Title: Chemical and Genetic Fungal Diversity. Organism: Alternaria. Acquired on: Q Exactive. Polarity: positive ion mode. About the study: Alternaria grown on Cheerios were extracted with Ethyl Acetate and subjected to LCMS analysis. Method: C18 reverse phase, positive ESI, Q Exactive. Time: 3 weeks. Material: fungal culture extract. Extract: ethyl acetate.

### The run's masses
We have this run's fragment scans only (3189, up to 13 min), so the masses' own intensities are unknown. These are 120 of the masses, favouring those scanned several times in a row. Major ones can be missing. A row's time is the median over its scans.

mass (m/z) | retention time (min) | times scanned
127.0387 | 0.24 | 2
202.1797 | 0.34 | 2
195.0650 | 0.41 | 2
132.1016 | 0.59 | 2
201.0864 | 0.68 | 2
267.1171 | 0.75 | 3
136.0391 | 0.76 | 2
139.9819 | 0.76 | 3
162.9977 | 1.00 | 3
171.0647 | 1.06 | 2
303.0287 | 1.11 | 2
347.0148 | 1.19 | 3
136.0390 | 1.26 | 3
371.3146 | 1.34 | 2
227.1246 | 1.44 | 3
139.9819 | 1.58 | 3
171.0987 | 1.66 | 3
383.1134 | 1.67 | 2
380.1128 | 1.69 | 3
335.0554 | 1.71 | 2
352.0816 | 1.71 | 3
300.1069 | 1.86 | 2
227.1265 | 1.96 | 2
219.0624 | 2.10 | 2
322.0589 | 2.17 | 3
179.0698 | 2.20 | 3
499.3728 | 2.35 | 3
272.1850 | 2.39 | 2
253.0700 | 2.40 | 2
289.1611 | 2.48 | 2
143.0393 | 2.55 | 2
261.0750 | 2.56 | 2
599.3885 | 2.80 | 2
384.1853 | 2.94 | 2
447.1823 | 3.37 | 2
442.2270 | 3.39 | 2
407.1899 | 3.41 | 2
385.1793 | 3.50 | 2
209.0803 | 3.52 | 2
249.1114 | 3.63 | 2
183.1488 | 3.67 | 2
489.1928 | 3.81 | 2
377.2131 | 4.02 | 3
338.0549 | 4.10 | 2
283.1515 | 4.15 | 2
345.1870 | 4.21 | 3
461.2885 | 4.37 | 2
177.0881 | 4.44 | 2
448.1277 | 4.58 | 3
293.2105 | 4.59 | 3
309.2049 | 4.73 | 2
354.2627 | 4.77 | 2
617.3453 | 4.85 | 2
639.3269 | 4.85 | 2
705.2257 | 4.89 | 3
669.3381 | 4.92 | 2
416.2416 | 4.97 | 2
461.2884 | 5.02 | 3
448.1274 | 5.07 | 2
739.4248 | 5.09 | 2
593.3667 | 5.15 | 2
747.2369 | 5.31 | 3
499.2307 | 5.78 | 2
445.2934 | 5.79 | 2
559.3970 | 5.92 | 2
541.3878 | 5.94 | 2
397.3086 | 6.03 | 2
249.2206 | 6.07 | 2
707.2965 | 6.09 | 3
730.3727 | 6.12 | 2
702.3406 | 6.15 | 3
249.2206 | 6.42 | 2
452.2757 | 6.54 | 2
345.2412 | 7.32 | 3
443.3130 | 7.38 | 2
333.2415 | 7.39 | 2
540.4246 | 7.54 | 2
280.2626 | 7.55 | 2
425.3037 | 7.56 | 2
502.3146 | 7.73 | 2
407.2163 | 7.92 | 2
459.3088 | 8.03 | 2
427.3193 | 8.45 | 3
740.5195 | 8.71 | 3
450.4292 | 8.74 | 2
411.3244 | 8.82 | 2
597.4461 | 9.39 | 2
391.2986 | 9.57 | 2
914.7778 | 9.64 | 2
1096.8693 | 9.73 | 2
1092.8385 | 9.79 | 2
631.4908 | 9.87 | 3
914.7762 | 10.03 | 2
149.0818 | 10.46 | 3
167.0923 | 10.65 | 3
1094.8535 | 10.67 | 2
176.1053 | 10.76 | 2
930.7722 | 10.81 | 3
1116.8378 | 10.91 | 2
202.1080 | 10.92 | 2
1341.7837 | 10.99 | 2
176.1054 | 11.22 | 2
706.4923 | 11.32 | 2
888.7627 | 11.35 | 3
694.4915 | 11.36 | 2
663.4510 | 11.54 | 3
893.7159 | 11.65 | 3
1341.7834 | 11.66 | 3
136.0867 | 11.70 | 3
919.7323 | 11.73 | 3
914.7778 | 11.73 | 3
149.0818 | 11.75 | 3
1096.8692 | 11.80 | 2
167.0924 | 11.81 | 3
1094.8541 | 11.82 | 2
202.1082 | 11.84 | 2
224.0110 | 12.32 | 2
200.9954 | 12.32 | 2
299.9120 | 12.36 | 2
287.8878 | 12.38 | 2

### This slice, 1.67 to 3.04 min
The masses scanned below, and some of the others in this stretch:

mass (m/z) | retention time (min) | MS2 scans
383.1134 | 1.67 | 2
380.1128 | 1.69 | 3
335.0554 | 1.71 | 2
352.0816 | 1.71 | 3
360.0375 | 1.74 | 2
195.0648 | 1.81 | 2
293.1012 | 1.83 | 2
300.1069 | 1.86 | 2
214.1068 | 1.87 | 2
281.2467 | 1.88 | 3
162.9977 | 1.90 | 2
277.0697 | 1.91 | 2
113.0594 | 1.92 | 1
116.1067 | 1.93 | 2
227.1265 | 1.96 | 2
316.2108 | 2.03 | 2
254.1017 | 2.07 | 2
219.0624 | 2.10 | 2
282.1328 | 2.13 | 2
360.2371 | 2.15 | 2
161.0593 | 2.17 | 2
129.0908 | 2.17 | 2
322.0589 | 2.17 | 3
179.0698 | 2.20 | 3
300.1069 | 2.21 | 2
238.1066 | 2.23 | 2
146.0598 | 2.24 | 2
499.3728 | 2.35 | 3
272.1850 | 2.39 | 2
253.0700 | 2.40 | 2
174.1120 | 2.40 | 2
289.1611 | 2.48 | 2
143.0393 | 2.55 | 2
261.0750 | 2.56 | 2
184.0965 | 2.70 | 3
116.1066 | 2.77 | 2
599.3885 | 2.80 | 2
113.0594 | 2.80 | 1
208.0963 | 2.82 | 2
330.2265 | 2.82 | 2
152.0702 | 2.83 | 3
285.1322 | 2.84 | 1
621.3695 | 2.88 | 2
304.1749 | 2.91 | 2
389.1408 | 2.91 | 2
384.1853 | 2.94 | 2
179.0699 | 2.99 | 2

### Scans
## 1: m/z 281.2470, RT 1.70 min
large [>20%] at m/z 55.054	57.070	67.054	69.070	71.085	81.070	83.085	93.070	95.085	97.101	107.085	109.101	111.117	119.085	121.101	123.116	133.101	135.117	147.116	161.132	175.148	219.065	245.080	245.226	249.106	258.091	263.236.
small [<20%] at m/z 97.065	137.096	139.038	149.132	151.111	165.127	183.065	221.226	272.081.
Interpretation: Fragments: 97.101 C7H13+, 83.085 C6H11+, 69.070 C5H9+. The ion is C18H33O2+.

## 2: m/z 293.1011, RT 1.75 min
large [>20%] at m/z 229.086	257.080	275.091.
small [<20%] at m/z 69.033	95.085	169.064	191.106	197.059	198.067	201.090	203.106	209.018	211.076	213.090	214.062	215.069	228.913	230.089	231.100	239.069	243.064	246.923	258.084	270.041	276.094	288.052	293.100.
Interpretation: Neutral losses: H2O (water) to 275.091, H4O2 (two waters) to 257.080. [M+H]+, C15H16O6, COc1cc(O)c2c(c1)C1=CC(O)C(O)CC1(C)OC2=O, Altenuene [level 2]

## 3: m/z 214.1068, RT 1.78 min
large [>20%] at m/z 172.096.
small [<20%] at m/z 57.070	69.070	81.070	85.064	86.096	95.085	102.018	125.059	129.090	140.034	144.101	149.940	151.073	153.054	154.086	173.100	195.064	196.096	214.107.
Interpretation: Assigned ions: 172.096 C8H14NO3+, 86.096 C5H12N+, 57.070 C4H9+. The ion is C10H16NO4+.

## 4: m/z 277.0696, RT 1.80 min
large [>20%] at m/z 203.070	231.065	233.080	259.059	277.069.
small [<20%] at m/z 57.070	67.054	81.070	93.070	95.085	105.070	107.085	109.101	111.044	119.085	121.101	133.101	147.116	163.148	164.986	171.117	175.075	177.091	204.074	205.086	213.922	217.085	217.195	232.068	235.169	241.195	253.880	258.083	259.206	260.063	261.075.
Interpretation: Assigned product ions: 259.059 C14H11O5+, 231.065 C13H11O4+, 203.070 C12H11O3+. Ion C14H13O6+, likely [M+H]+ of C14H12O6; structure open.

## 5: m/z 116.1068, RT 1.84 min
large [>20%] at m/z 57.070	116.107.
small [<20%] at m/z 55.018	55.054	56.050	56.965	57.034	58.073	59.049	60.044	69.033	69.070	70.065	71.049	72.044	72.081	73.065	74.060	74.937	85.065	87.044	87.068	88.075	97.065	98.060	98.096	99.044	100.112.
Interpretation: Fragment formulas: 98.096 C6H12N+, 88.075 C4H10NO+, 72.081 C4H10N+, 70.065 C4H8N+, 69.070 C5H9+, 57.070 C4H9+. The ion is C6H14NO+.

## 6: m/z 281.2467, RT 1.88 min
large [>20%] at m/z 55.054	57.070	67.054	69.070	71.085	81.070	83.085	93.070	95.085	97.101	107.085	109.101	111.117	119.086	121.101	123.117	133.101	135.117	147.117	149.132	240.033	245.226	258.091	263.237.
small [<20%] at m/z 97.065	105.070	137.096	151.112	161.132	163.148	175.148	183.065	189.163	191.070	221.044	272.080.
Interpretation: Peaks explained: 97.101 C7H13+, 69.070 C5H9+. The ion is C18H33O2+.

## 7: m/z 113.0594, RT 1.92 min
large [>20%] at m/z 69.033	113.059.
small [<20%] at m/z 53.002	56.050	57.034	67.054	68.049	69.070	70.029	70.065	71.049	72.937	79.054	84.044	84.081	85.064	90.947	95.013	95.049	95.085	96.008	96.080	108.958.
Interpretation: Fragment formulas: 95.049 C6H7O+, 71.049 C4H7O+, 69.033 C4H5O+, 67.054 C5H7+. The ion is C6H9O2+.
Ranked candidates for C6H10O3 [M+H-H2O]+: (Hydroxyethyl)methacrylate, C=C(C)C(=O)OCCO 14% | none of these 86%

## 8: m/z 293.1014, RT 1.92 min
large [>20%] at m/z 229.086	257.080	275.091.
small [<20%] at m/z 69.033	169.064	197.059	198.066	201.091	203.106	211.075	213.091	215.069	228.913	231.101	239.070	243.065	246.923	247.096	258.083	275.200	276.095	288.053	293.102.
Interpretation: Fragment formulas: 275.091 C15H15O5+, 257.080 C15H13O4+, 239.070 C15H11O3+, 229.086 C14H13O3+, 213.091 C14H13O2+, 201.091 C13H13O2+. [M+H]+ of Altenuene (C15H16O6); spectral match. c1(OC)cc(O)c2c(c1)C1=CC(O)C(O)CC1(C)OC2=O

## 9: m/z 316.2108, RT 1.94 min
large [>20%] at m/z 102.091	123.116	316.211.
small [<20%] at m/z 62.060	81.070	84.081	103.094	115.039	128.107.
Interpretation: Assigned ions: 123.116 C9H15+, 102.091 C5H12NO+, 81.070 C6H9+. Ion C16H30NO5+, likely [M+H]+ of C16H29NO5; structure open. Likely class: Fatty Acyls.
Ranked candidates for C16H29NO5 [M+H]+: COC(=O)CCC(=O)OCCN1C(C)(C)CC(O)CC1(C)C 11% | CC1(C)CC(OC(=O)CCCC(=O)O)CC(C)(C)N1CCO (in silico) 3% | COC(=O)CCC(=O)OC1CC(C)(C)N(CCO)C(C)(C)C1 (in silico) 3% | none of these 83%

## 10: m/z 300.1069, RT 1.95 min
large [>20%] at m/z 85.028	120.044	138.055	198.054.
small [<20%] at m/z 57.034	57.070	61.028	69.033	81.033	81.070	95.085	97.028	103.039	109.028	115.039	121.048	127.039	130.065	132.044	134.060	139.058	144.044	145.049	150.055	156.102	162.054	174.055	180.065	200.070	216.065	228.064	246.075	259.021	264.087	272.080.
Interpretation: Fragments: 198.054 C12H8NO2+, 138.055 C7H8NO2+, 120.044 C7H6NO+, 85.028 C4H5O2+. The ion is C13H18NO7+.

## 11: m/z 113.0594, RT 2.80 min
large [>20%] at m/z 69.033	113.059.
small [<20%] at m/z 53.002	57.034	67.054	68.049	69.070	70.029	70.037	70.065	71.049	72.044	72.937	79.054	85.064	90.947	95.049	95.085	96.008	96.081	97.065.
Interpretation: Fragment formulas: 95.049 C6H7O+, 69.033 C4H5O+, 67.054 C5H7+. The ion is C6H9O2+. Possibly formed in the source.

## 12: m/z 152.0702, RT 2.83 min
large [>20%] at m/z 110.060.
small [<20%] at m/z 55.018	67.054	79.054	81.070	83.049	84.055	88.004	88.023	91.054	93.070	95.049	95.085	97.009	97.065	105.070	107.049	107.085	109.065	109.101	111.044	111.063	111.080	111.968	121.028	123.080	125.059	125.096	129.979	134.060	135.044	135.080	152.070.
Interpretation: Fragments: 135.044 C8H7O2+, 125.059 C7H9O2+, 111.044 C6H7O2+, 110.060 C6H8NO+, 107.049 C7H7O+, 79.054 C6H7+. The ion is C8H10NO2+.

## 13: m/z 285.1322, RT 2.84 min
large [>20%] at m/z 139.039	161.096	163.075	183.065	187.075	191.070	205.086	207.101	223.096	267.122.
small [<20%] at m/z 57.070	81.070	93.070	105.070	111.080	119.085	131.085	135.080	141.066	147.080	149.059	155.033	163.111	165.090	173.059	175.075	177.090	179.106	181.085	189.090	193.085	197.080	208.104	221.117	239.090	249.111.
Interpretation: Peaks explained: 223.096 C12H15O4+, 207.101 C12H15O3+, 205.086 C12H13O3+, 187.075 C12H11O2+. Ion C14H21O6+, likely [M+H]+ of C14H20O6; structure open.

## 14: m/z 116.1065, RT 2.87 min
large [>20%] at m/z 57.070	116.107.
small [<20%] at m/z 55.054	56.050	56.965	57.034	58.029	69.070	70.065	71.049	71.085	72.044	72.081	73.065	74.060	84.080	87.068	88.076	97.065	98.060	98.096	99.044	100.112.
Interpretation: Fragments: 98.096 C6H12N+, 88.076 C4H10NO+, 72.081 C4H10N+, 70.065 C4H8N+, 69.070 C5H9+, 57.070 C4H9+. The ion is C6H14NO+.

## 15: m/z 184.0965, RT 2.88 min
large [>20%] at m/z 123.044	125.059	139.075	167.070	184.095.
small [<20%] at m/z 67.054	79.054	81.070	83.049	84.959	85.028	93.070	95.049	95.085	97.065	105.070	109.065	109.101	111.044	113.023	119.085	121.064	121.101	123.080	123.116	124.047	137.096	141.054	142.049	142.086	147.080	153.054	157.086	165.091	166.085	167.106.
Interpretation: Fragment formulas: 139.075 C8H11O2+, 125.059 C7H9O2+, 123.044 C7H7O2+. Ion C9H14NO3+, likely [M+H]+ of C9H13NO3; structure open.
Ranked candidates for C9H13NO3 [M+H]+: 3-Aipta, CC(=O)C1=C(O)C(C(C)C)NC1=O 19% | none of these 81%

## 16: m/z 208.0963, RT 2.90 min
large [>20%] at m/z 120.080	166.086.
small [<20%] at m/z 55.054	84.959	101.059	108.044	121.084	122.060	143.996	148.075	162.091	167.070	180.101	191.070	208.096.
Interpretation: Losses: C2H2O (ketene) to 166.086, CH2O2 (formic acid (or H2O + CO)) to 162.091. Marker ions: 120.080 phenylalanine immonium. [M+H]+ of N-acetylphenylalanine (C11H13NO3); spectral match. CC(=O)NC(Cc1ccccc1)C(=O)O

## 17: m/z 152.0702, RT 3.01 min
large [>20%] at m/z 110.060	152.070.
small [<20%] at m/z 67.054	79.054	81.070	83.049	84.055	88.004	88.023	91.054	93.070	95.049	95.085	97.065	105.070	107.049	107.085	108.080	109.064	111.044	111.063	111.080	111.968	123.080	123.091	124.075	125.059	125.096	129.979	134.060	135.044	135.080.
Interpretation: Fragments: 135.044 C8H7O2+, 134.060 C8H8NO+, 111.044 C6H7O2+, 110.060 C6H8NO+, 107.049 C7H7O+, 79.054 C6H7+. The ion is C8H10NO2+.

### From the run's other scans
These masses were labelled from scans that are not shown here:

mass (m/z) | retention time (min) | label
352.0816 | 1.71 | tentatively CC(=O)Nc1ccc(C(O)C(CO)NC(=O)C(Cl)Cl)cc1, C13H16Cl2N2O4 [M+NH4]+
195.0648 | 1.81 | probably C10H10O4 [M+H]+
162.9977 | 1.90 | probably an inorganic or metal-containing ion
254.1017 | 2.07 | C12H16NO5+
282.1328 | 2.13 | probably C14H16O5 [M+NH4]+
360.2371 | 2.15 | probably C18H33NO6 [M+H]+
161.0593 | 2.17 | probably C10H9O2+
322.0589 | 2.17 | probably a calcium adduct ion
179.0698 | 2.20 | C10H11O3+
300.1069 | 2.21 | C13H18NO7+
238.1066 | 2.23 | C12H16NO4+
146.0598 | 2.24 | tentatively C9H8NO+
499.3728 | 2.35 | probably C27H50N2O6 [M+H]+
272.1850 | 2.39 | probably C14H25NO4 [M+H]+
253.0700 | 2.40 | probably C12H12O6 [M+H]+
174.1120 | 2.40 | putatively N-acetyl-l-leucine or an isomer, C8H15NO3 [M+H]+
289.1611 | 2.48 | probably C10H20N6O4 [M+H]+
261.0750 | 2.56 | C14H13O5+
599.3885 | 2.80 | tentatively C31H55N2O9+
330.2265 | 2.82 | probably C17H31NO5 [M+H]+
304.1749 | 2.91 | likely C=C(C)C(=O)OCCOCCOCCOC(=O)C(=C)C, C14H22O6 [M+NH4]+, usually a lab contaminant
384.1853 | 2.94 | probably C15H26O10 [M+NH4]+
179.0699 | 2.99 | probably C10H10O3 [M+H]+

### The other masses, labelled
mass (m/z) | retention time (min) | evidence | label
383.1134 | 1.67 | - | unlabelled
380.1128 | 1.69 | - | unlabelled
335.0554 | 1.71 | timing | probably [M+H]+ of the molecule that gives 352.0816 (tentatively CC(=O)Nc1ccc(C(O)C(CO)NC(=O)C(Cl)Cl)cc1)
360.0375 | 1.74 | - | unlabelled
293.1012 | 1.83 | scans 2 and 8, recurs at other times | putatively Altenuene, C15H16O6 [M+H]+ (perhaps background, or a peak's tail)
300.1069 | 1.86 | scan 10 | C13H18NO7+
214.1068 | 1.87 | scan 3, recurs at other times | C10H16NO4+ (perhaps background, or a peak's tail)
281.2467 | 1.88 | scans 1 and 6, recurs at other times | C18H33O2+ (perhaps background, or a peak's tail)
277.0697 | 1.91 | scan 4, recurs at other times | probably C14H12O6 [M+H]+ (perhaps background, or a peak's tail)
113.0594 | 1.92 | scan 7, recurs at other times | C6H9O2+ (perhaps background, or a peak's tail)
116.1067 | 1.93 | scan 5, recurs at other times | C6H14NO+ (perhaps background, or a peak's tail)
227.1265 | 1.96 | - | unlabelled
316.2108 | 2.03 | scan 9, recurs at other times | probably C16H29NO5 [M+H]+ (perhaps background, or a peak's tail)
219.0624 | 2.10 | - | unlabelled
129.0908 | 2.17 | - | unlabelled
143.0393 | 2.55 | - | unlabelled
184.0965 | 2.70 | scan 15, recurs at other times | probably C9H13NO3 [M+H]+ (perhaps background, or a peak's tail)
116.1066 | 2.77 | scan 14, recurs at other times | C6H14NO+ (perhaps background, or a peak's tail)
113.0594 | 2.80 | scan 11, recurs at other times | C6H9O2+ (perhaps background, or a peak's tail)
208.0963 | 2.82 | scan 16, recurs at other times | putatively N-acetylphenylalanine, C11H13NO3 [M+H]+ (perhaps background, or a peak's tail)
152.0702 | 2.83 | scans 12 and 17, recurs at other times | C8H10NO2+ (perhaps background, or a peak's tail)
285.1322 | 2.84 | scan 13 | probably C14H20O6 [M+H]+
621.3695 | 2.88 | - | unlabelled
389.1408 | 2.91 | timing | probably [M+Na]+ of the molecule that gives 384.1853 (C15H26O10)

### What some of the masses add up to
- At 1.71 min, 2 masses probably come from one molecule, tentatively CC(=O)Nc1ccc(C(O)C(CO)NC(=O)C(Cl)Cl)cc1 (C13H16Cl2N2O4): 352.0816 [M+NH4]+ and 335.0554 [M+H]+.
- At 2.94 min, 2 masses probably come from one molecule, C15H26O10: 384.1853 [M+NH4]+ and 389.1408 [M+Na]+.